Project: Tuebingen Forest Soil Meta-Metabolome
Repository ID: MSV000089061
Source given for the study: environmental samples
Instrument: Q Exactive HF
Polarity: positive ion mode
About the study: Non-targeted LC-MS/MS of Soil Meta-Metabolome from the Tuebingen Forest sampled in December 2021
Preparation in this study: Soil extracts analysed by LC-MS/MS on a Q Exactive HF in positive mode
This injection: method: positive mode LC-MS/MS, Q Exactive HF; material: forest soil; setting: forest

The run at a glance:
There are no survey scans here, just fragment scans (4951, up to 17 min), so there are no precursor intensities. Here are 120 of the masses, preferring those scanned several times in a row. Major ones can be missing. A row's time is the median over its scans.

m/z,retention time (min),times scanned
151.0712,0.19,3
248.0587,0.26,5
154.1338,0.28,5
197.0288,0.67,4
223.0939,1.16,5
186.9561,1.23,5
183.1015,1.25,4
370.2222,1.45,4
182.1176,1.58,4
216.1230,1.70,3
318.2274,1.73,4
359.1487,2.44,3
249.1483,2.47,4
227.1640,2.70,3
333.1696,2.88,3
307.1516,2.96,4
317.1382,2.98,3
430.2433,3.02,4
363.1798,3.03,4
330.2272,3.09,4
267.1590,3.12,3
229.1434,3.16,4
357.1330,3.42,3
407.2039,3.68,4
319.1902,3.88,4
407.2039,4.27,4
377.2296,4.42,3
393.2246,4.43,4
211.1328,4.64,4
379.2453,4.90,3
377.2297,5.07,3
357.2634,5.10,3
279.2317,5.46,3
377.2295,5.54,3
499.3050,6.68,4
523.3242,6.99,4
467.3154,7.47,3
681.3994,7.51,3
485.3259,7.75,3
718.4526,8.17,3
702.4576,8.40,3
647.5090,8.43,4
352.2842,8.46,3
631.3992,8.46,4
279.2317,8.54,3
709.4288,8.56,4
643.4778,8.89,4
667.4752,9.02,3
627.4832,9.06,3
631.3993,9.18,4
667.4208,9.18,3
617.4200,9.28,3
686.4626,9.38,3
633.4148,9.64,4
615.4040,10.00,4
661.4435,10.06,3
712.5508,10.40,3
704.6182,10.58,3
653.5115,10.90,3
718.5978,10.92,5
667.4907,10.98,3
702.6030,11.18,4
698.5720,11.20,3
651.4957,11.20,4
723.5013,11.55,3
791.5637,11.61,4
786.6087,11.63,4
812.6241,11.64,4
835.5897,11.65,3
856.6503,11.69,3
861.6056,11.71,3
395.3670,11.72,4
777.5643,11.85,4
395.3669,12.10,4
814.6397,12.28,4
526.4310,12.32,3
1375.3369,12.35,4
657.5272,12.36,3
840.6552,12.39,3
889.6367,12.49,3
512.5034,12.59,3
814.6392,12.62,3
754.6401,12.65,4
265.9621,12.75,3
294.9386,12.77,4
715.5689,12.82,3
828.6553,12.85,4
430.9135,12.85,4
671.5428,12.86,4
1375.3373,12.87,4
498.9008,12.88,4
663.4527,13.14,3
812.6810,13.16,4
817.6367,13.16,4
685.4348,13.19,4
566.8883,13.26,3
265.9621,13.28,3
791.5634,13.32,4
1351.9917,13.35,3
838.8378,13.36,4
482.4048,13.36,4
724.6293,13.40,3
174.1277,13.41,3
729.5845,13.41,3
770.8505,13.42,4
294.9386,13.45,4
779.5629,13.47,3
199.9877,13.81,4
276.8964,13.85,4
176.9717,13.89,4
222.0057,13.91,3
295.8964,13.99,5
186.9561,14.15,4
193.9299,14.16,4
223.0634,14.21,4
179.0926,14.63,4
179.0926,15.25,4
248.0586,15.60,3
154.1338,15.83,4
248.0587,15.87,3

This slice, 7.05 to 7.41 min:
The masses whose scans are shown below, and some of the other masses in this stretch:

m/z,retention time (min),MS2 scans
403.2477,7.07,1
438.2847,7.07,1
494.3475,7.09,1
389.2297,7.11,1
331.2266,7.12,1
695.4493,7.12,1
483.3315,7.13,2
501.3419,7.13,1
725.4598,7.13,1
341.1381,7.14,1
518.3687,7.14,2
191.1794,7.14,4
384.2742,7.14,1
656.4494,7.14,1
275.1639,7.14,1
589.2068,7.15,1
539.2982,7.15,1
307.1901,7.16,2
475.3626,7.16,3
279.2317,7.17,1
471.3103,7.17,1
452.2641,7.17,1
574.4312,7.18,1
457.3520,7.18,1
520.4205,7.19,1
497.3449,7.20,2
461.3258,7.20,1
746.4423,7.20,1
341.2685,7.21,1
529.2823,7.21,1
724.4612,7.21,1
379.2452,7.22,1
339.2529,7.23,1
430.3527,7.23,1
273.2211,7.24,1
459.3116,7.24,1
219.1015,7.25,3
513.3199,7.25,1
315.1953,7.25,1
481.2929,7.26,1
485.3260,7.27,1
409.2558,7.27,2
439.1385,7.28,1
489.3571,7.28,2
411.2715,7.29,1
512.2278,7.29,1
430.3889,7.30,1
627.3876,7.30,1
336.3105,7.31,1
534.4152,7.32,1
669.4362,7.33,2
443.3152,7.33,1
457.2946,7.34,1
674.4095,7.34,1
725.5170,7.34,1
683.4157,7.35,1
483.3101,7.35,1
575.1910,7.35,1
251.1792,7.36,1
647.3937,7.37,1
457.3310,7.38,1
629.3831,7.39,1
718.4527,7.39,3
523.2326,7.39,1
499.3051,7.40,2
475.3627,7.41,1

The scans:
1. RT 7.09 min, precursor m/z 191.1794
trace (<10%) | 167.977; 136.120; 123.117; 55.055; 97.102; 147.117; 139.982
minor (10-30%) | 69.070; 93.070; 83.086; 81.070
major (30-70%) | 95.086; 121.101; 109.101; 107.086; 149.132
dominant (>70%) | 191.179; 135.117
Ion formula C14H23+; adduct and structure open. Confidence 1.00.
Annotated peaks: m/z 55.055 C4H7+ (C10H16 lost); m/z 69.070 C5H9+ (C9H14 lost); m/z 81.070 C6H9+ (C8H14 lost); m/z 83.086 C6H11+ (C8H12 lost); m/z 93.070 C7H9+ (C7H14 lost); m/z 95.086 C7H11+ (C7H12 lost); m/z 97.102 C7H13+ (C7H10 lost); m/z 107.086 C8H11+ (C6H12 lost); m/z 109.101 C8H13+ (C6H10 lost); m/z 149.132 C11H17+ (C3H6 lost); m/z 191.179 precursor

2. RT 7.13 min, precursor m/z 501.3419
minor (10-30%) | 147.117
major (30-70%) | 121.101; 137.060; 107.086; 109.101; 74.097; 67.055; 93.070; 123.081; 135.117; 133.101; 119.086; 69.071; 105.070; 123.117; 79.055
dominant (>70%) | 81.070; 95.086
Ion formula probably C27H49O8+. Another ion of the same compound would help confirm this. Confidence 0.79.
Annotated peaks: m/z 67.055 C5H7+; m/z 69.071 C5H9+; m/z 79.055 C6H7+; m/z 81.070 C6H9+; m/z 93.070 C7H9+; m/z 95.086 C7H11+; m/z 105.070 C8H9+; m/z 107.086 C8H11+; m/z 109.101 C8H13+; m/z 119.086 C9H11+; m/z 123.081 C8H11O+; m/z 137.060 C8H9O2+

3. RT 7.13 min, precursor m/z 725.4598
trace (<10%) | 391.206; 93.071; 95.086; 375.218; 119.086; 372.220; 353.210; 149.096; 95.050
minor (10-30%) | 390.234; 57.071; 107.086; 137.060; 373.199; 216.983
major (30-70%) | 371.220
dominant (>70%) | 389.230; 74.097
Low-mass fragments fit 119.086 C9H11+, 107.086 C8H11+, 95.086 C7H11+, 95.050 C6H7O+.

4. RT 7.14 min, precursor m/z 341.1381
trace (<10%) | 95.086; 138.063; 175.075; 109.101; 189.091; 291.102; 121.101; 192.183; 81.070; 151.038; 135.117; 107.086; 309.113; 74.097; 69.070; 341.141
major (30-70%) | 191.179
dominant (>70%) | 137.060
Ion formula C20H21O5+; adduct and structure open. Confidence 1.00.
Annotated peaks: m/z 81.070 C6H9+; m/z 95.086 C7H11+; m/z 109.101 C8H13+; m/z 137.060 C8H9O2+; m/z 151.038 C8H7O3+ (C12H14O2 lost); m/z 175.075 C11H11O2+ (C9H10O3 lost); m/z 189.091 C12H13O2+ (C8H8O3 lost); m/z 291.102 C19H15O3+; m/z 341.141 precursor

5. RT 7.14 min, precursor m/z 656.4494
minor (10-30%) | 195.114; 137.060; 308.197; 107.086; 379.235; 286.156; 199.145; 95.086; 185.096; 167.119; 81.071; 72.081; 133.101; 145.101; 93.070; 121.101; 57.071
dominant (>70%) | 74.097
Low-mass fragments fit 107.086 C8H11+, 95.086 C7H11+, 93.070 C7H9+.

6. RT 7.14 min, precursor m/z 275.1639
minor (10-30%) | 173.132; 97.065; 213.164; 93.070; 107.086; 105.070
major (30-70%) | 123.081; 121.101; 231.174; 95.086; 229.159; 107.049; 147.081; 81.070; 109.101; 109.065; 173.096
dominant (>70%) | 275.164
Ion formula C17H23O3+; adduct and structure open. Confidence 1.00.
Annotated peaks: m/z 81.070 C6H9+ (C11H14O3 lost); m/z 93.070 C7H9+ (C10H14O3 lost); m/z 95.086 C7H11+ (C10H12O3 lost); m/z 97.065 C6H9O+ (C11H14O2 lost); m/z 105.070 C8H9+ (C9H14O3 lost); m/z 107.049 C7H7O+ (C10H16O2 lost); m/z 107.086 C8H11+ (C9H12O3 lost); m/z 109.065 C7H9O+ (C10H14O2 lost); m/z 109.101 C8H13+ (C9H10O3 lost); m/z 123.081 C8H11O+ (C9H12O2 lost); m/z 147.081 C10H11O+ (C7H12O2 lost); m/z 173.096 C12H13O+ (C5H10O2 lost); m/z 213.164 C16H21+ (CH2O3 lost); m/z 229.159 C16H21O+ (CH2O2 lost); m/z 231.174 C16H23O+ (CO2 lost); m/z 275.164 precursor
Structure candidates for C17H22O3 [M+H]+, most likely first: Podocarpic acid, CC1(C(=O)O)CCCC2(C)c3cc(O)ccc3CCC12 0.14; C=C1CCCC2(C)Cc3occ(C)c3C(OC(C)=O)C12 0.06; other 0.80

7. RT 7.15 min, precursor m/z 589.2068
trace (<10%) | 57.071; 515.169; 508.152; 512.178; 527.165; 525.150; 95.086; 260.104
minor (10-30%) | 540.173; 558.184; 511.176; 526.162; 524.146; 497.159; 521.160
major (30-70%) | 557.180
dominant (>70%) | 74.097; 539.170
Low-mass fragments fit 95.086 C7H11+.

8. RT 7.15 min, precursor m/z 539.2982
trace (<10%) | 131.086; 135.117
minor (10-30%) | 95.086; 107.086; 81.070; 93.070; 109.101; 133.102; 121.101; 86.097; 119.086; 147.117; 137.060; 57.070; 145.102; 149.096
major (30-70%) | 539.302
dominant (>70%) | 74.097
Low-mass fragments fit 137.060 C8H9O2+, 119.086 C9H11+, 109.101 C8H13+, 107.086 C8H11+, 95.086 C7H11+, 93.070 C7H9+, 86.097 C5H12N+, 81.070 C6H9+.

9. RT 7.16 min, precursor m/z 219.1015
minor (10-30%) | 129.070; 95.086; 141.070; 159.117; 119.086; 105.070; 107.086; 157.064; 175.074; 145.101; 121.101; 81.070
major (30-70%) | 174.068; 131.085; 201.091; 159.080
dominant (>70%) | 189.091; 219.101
Ion formula C13H15O3+; adduct and structure open. Confidence 1.00.
Annotated peaks: m/z 81.070 C6H9+ (C7H6O3 lost); m/z 95.086 C7H11+ (C6H4O3 lost); m/z 105.070 C8H9+ (C5H6O3 lost); m/z 107.086 C8H11+ (C5H4O3 lost); m/z 119.086 C9H11+ (C4H4O3 lost); m/z 129.070 C10H9+ (C3H6O3 lost); m/z 141.070 C11H9+ (C2H6O3 lost); m/z 157.064 C11H9O+ (C2H6O2 lost); m/z 159.080 C11H11O+ (C2H4O2 lost); m/z 174.068 C11H10O2+•; m/z 189.091 C12H13O2+ (CH2O lost); m/z 201.091 C13H13O2+ (H2O lost); m/z 219.101 precursor

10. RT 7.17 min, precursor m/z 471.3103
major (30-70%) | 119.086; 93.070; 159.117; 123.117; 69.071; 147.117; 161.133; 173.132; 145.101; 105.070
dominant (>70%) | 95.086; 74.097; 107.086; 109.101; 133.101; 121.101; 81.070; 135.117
Ion formula probably C29H43O5+. This spectrum alone may not be enough to confirm it. Confidence 0.78.
Annotated peaks: m/z 69.071 C5H9+; m/z 81.070 C6H9+; m/z 93.070 C7H9+; m/z 95.086 C7H11+; m/z 105.070 C8H9+; m/z 107.086 C8H11+; m/z 109.101 C8H13+; m/z 119.086 C9H11+; m/z 161.133 C12H17+

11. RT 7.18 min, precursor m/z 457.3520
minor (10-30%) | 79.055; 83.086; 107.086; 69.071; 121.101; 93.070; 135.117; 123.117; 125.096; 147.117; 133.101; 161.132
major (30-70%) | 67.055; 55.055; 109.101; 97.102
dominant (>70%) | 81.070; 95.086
Low-mass fragments fit 161.132 C12H17+, 125.096 C8H13O+, 109.101 C8H13+, 107.086 C8H11+, 97.102 C7H13+, 95.086 C7H11+, 93.070 C7H9+, 83.086 C6H11+, 81.070 C6H9+, 79.055 C6H7+.

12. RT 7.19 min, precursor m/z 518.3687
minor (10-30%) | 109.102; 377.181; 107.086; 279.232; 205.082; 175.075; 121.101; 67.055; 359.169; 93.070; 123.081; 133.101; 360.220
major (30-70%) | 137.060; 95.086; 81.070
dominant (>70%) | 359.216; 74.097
Low-mass fragments fit 123.081 C8H11O+, 109.102 C8H13+, 107.086 C8H11+, 95.086 C7H11+, 93.070 C7H9+, 81.070 C6H9+.

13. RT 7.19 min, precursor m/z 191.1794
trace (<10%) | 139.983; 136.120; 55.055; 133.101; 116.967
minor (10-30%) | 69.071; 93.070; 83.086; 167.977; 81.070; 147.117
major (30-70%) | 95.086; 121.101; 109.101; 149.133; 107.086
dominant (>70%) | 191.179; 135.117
Ion formula C14H23+; adduct and structure open. Confidence 1.00.
Annotated peaks: m/z 55.055 C4H7+ (C10H16 lost); m/z 69.071 C5H9+ (C9H14 lost); m/z 81.070 C6H9+ (C8H14 lost); m/z 83.086 C6H11+ (C8H12 lost); m/z 93.070 C7H9+ (C7H14 lost); m/z 95.086 C7H11+ (C7H12 lost); m/z 107.086 C8H11+ (C6H12 lost); m/z 109.101 C8H13+ (C6H10 lost); m/z 149.133 C11H17+ (C3H6 lost); m/z 191.179 precursor

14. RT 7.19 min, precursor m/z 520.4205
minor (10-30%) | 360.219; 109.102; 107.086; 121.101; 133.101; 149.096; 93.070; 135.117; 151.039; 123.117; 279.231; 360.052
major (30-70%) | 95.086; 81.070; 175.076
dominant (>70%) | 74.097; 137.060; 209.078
Low-mass fragments fit 137.060 C8H9O2+, 109.102 C8H13+, 107.086 C8H11+, 95.086 C7H11+, 93.070 C7H9+, 81.070 C6H9+.

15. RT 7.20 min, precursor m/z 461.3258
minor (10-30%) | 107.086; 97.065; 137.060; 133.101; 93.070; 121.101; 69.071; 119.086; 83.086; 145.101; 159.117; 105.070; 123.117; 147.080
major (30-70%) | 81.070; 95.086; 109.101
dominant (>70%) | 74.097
Ion formula probably C28H45O5+. Confidence 0.59.
Annotated peaks: m/z 69.071 C5H9+; m/z 81.070 C6H9+; m/z 83.086 C6H11+; m/z 93.070 C7H9+; m/z 95.086 C7H11+; m/z 97.065 C6H9O+; m/z 105.070 C8H9+; m/z 107.086 C8H11+; m/z 109.101 C8H13+; m/z 119.086 C9H11+; m/z 137.060 C8H9O2+; m/z 147.080 C10H11O+

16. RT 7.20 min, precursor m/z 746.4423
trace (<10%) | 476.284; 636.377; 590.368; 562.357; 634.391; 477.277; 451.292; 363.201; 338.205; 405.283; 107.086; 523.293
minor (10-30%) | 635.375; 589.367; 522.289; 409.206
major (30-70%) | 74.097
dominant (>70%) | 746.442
Low-mass fragments fit 107.086 C8H11+.

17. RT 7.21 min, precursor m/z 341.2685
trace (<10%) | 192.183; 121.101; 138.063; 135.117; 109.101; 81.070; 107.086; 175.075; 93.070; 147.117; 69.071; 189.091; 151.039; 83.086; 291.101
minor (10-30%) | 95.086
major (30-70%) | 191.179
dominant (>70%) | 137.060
C20H37O4+; most likely C20H36O4 as [M+H]+. No structure assigned. Confidence 0.95.
Annotated peaks: m/z 69.071 C5H9+; m/z 81.070 C6H9+; m/z 83.086 C6H11+; m/z 93.070 C7H9+; m/z 95.086 C7H11+; m/z 107.086 C8H11+; m/z 109.101 C8H13+; m/z 137.060 C8H9O2+; m/z 191.179 C14H23+ (C6H14O4 lost)

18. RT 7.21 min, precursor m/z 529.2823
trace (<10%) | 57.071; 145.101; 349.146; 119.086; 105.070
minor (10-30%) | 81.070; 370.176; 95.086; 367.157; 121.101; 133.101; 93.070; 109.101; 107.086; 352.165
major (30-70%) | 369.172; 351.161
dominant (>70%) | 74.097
Low-mass fragments fit 119.086 C9H11+, 109.101 C8H13+, 107.086 C8H11+, 105.070 C8H9+, 95.086 C7H11+, 93.070 C7H9+, 81.070 C6H9+.

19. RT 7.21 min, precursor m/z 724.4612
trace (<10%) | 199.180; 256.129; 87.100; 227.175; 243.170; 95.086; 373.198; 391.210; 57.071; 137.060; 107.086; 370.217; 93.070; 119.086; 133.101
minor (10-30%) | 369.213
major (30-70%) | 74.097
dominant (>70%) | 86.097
Low-mass fragments fit 86.097 C5H12N+, 74.097 C4H12N+. Commonly read as 86.097 (leucine or isoleucine immonium), though other structures fit.

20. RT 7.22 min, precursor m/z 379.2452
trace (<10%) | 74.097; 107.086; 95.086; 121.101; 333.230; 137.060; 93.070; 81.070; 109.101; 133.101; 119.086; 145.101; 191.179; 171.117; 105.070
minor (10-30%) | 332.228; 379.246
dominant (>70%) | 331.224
Ion formula probably C20H36NaO5+. This spectrum alone may not be enough to confirm it. Confidence 0.64.
Annotated peaks: m/z 331.224 C19H32NaO3+ (CH4O2 lost); m/z 379.246 precursor

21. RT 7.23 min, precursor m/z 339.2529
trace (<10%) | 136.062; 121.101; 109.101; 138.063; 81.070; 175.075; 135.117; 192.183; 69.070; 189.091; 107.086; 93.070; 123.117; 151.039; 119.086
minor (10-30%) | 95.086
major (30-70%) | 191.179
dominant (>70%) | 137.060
C20H35O4+; most likely C20H34O4 as [M+H]+. No structure assigned. Confidence 0.87.
Annotated peaks: m/z 69.070 C5H9+; m/z 81.070 C6H9+; m/z 93.070 C7H9+; m/z 95.086 C7H11+; m/z 107.086 C8H11+; m/z 109.101 C8H13+; m/z 137.060 C8H9O2+; m/z 175.075 C11H11O2+; m/z 191.179 C14H23+ (C6H12O4 lost)

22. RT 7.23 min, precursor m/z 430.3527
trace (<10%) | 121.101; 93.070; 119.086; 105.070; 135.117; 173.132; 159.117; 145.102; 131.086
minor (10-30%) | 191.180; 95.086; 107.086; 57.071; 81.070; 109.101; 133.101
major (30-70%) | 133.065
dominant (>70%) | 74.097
Ion formula probably C24H48NO5+. Another ion of the same compound would help confirm this. Confidence 0.88.
Annotated peaks: m/z 57.071 C4H9+; m/z 74.097 C4H12N+; m/z 81.070 C6H9+; m/z 93.070 C7H9+; m/z 95.086 C7H11+; m/z 105.070 C8H9+; m/z 107.086 C8H11+; m/z 109.101 C8H13+; m/z 119.086 C9H11+; m/z 133.065 C9H9O+; m/z 191.180 C14H23+

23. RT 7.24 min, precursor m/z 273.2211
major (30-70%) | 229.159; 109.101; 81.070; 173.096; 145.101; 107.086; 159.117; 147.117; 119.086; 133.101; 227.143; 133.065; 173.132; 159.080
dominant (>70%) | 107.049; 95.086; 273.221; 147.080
Ion formula C19H29O+; adduct and structure open. Confidence 1.00.
Annotated peaks: m/z 81.070 C6H9+ (C13H20O lost); m/z 95.086 C7H11+ (C12H18O lost); m/z 107.049 C7H7O+ (C12H22 lost); m/z 107.086 C8H11+ (C11H18O lost); m/z 109.101 C8H13+ (C11H16O lost); m/z 119.086 C9H11+ (C10H18O lost); m/z 133.065 C9H9O+ (C10H20 lost); m/z 147.080 C10H11O+ (C9H18 lost); m/z 159.080 C11H11O+ (C8H18 lost); m/z 173.096 C12H13O+ (C7H16 lost); m/z 229.159 C16H21O+ (C3H8 lost); m/z 273.221 precursor

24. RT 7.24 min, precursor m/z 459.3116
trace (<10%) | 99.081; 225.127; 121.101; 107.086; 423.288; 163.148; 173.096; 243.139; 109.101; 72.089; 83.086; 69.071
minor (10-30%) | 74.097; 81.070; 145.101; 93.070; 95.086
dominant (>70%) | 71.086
Ion formula C28H43O5+; adduct and structure open. Confidence 0.99.
Annotated peaks: m/z 69.071 C5H9+; m/z 71.086 C5H11+; m/z 81.070 C6H9+; m/z 83.086 C6H11+; m/z 93.070 C7H9+; m/z 95.086 C7H11+; m/z 99.081 C6H11O+; m/z 107.086 C8H11+; m/z 109.101 C8H13+; m/z 163.148 C12H19+; m/z 173.096 C12H13O+; m/z 225.127 C16H17O+; m/z 243.139 C16H19O2+

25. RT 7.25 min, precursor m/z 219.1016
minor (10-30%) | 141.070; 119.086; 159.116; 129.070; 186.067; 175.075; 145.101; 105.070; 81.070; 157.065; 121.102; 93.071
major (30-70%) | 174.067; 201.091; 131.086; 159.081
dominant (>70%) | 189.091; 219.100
Ion formula C13H15O3+; adduct and structure open. Confidence 1.00.
Annotated peaks: m/z 81.070 C6H9+ (C7H6O3 lost); m/z 93.071 C7H9+ (C6H6O3 lost); m/z 105.070 C8H9+ (C5H6O3 lost); m/z 119.086 C9H11+ (C4H4O3 lost); m/z 129.070 C10H9+ (C3H6O3 lost); m/z 141.070 C11H9+ (C2H6O3 lost); m/z 157.065 C11H9O+ (C2H6O2 lost); m/z 159.081 C11H11O+ (C2H4O2 lost); m/z 174.067 C11H10O2+•; m/z 175.075 C11H11O2+ (C2H4O lost); m/z 186.067 C12H10O2+•; m/z 189.091 C12H13O2+ (CH2O lost); m/z 201.091 C13H13O2+ (H2O lost); m/z 219.100 precursor

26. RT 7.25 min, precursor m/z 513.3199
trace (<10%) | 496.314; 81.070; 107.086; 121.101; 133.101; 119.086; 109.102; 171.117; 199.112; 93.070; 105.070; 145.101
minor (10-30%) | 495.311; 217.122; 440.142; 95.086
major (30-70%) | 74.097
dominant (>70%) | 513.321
Neutral losses: H2O to 495.311. Low-mass fragments fit 119.086 C9H11+, 109.102 C8H13+, 107.086 C8H11+, 105.070 C8H9+, 95.086 C7H11+, 93.070 C7H9+, 81.070 C6H9+.

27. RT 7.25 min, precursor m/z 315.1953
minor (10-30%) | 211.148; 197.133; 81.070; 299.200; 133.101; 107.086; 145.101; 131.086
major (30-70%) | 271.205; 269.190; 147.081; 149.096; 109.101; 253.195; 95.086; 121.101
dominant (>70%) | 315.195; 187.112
Tentatively CC(C)c1ccc2c(c1)C(=O)CC1C(C)(C(=O)O)CCCC21C or a related isomer (C20H26O3, [M+H]+). Confidence 0.53.
Annotated peaks: m/z 81.070 C6H9+; m/z 95.086 C7H11+; m/z 107.086 C8H11+; m/z 109.101 C8H13+; m/z 147.081 C10H11O+ (C10H16O2 lost); m/z 187.112 C13H15O+ (C7H12O2 lost); m/z 197.133 C15H17+ (C5H10O3 lost); m/z 211.148 C16H19+ (C4H8O3 lost); m/z 253.195 C19H25+ (CH2O3 lost); m/z 269.190 C19H25O+ (CH2O2 lost); m/z 271.205 C19H27O+ (CO2 lost); m/z 315.195 precursor
Structure candidates for C20H26O3 [M+H]+, most likely first: CC(C)c1ccc2c(c1)C(=O)CC1C(C)(C(=O)O)CCCC21C 0.06; CC(C)c1ccc2c(c1)C(=O)CC1C(C)(OC=O)CCCC21C 0.05; C=C(CO)c1ccc2c(c1)CCC1C(C)(C(=O)O)CCCC21C 0.05; other 0.84

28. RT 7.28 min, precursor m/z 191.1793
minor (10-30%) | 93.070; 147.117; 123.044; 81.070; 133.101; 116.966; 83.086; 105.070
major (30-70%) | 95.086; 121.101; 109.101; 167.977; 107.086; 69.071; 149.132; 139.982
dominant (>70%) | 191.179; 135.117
Ion formula C14H23+; adduct and structure open. Confidence 1.00.
Annotated peaks: m/z 69.071 C5H9+ (C9H14 lost); m/z 81.070 C6H9+ (C8H14 lost); m/z 83.086 C6H11+ (C8H12 lost); m/z 93.070 C7H9+ (C7H14 lost); m/z 95.086 C7H11+ (C7H12 lost); m/z 105.070 C8H9+ (C6H14 lost); m/z 107.086 C8H11+ (C6H12 lost); m/z 109.101 C8H13+ (C6H10 lost); m/z 149.132 C11H17+ (C3H6 lost); m/z 191.179 precursor

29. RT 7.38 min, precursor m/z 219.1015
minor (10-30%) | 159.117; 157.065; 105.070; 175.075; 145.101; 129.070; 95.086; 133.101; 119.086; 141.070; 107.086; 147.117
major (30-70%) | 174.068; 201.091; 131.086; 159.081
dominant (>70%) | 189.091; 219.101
Ion formula C13H15O3+; adduct and structure open. Confidence 1.00.
Annotated peaks: m/z 95.086 C7H11+ (C6H4O3 lost); m/z 105.070 C8H9+ (C5H6O3 lost); m/z 107.086 C8H11+ (C5H4O3 lost); m/z 119.086 C9H11+ (C4H4O3 lost); m/z 129.070 C10H9+ (C3H6O3 lost); m/z 141.070 C11H9+ (C2H6O3 lost); m/z 157.065 C11H9O+ (C2H6O2 lost); m/z 159.081 C11H11O+ (C2H4O2 lost); m/z 174.068 C11H10O2+•; m/z 175.075 C11H11O2+ (C2H4O lost); m/z 189.091 C12H13O2+ (CH2O lost); m/z 201.091 C13H13O2+ (H2O lost); m/z 219.101 precursor

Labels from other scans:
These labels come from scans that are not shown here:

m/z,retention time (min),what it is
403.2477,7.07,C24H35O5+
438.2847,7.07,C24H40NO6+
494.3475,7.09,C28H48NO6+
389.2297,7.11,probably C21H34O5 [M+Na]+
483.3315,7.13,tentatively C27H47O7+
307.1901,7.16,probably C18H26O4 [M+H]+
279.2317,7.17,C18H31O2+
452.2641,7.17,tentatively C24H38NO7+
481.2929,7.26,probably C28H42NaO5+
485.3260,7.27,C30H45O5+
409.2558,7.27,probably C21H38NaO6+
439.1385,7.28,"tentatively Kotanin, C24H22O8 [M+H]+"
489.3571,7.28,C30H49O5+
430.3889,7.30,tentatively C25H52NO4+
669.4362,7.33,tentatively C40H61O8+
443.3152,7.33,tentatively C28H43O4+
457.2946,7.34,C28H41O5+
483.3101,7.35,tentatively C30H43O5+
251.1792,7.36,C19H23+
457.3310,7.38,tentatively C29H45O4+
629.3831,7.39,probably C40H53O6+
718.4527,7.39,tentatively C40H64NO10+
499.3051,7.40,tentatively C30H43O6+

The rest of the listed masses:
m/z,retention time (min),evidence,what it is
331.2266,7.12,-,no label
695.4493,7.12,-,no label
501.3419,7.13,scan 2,tentatively C27H49O8+
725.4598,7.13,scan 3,no label
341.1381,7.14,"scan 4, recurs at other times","C20H21O5+ (perhaps background, or a peak's tail)"
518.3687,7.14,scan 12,no label
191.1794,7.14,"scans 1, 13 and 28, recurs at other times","C14H23+ (perhaps background, or a peak's tail)"
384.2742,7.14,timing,probably [M+NH4]+ of the molecule that gives 389.2297 (C21H34O5)
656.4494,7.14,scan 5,no label
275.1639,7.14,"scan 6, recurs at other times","C17H23O3+ (perhaps background, or a peak's tail)"
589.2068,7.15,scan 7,no label
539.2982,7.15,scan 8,no label
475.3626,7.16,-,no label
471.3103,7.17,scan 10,tentatively C29H43O5+
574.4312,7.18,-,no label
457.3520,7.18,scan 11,no label
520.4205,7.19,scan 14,no label
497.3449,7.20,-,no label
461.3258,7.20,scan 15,tentatively C28H45O5+
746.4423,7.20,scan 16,no label
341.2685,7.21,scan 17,probably C20H36O4 [M+H]+
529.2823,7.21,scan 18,no label
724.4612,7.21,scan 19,no label
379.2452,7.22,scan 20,tentatively C20H36NaO5+
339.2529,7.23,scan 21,probably C20H34O4 [M+H]+
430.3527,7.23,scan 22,tentatively C24H48NO5+
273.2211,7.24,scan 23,C19H29O+
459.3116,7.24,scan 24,C28H43O5+
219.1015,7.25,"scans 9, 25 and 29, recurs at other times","C13H15O3+ (perhaps background, or a peak's tail)"
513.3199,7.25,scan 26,no label
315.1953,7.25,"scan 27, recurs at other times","tentatively CC(C)c1ccc2c(c1)C(=O)CC1C(C)(C(=O)O)CCCC21C or an isomer, C20H26O3 [M+H]+ (perhaps background, or a peak's tail)"
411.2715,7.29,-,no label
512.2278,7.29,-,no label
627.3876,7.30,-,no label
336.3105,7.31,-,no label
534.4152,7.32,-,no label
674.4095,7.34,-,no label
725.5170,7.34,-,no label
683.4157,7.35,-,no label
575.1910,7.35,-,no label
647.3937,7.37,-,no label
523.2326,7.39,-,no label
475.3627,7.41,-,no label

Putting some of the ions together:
- At 7.11 min, 2 masses probably come from one molecule, C21H34O5: 389.2297 [M+Na]+ and 384.2742 [M+NH4]+.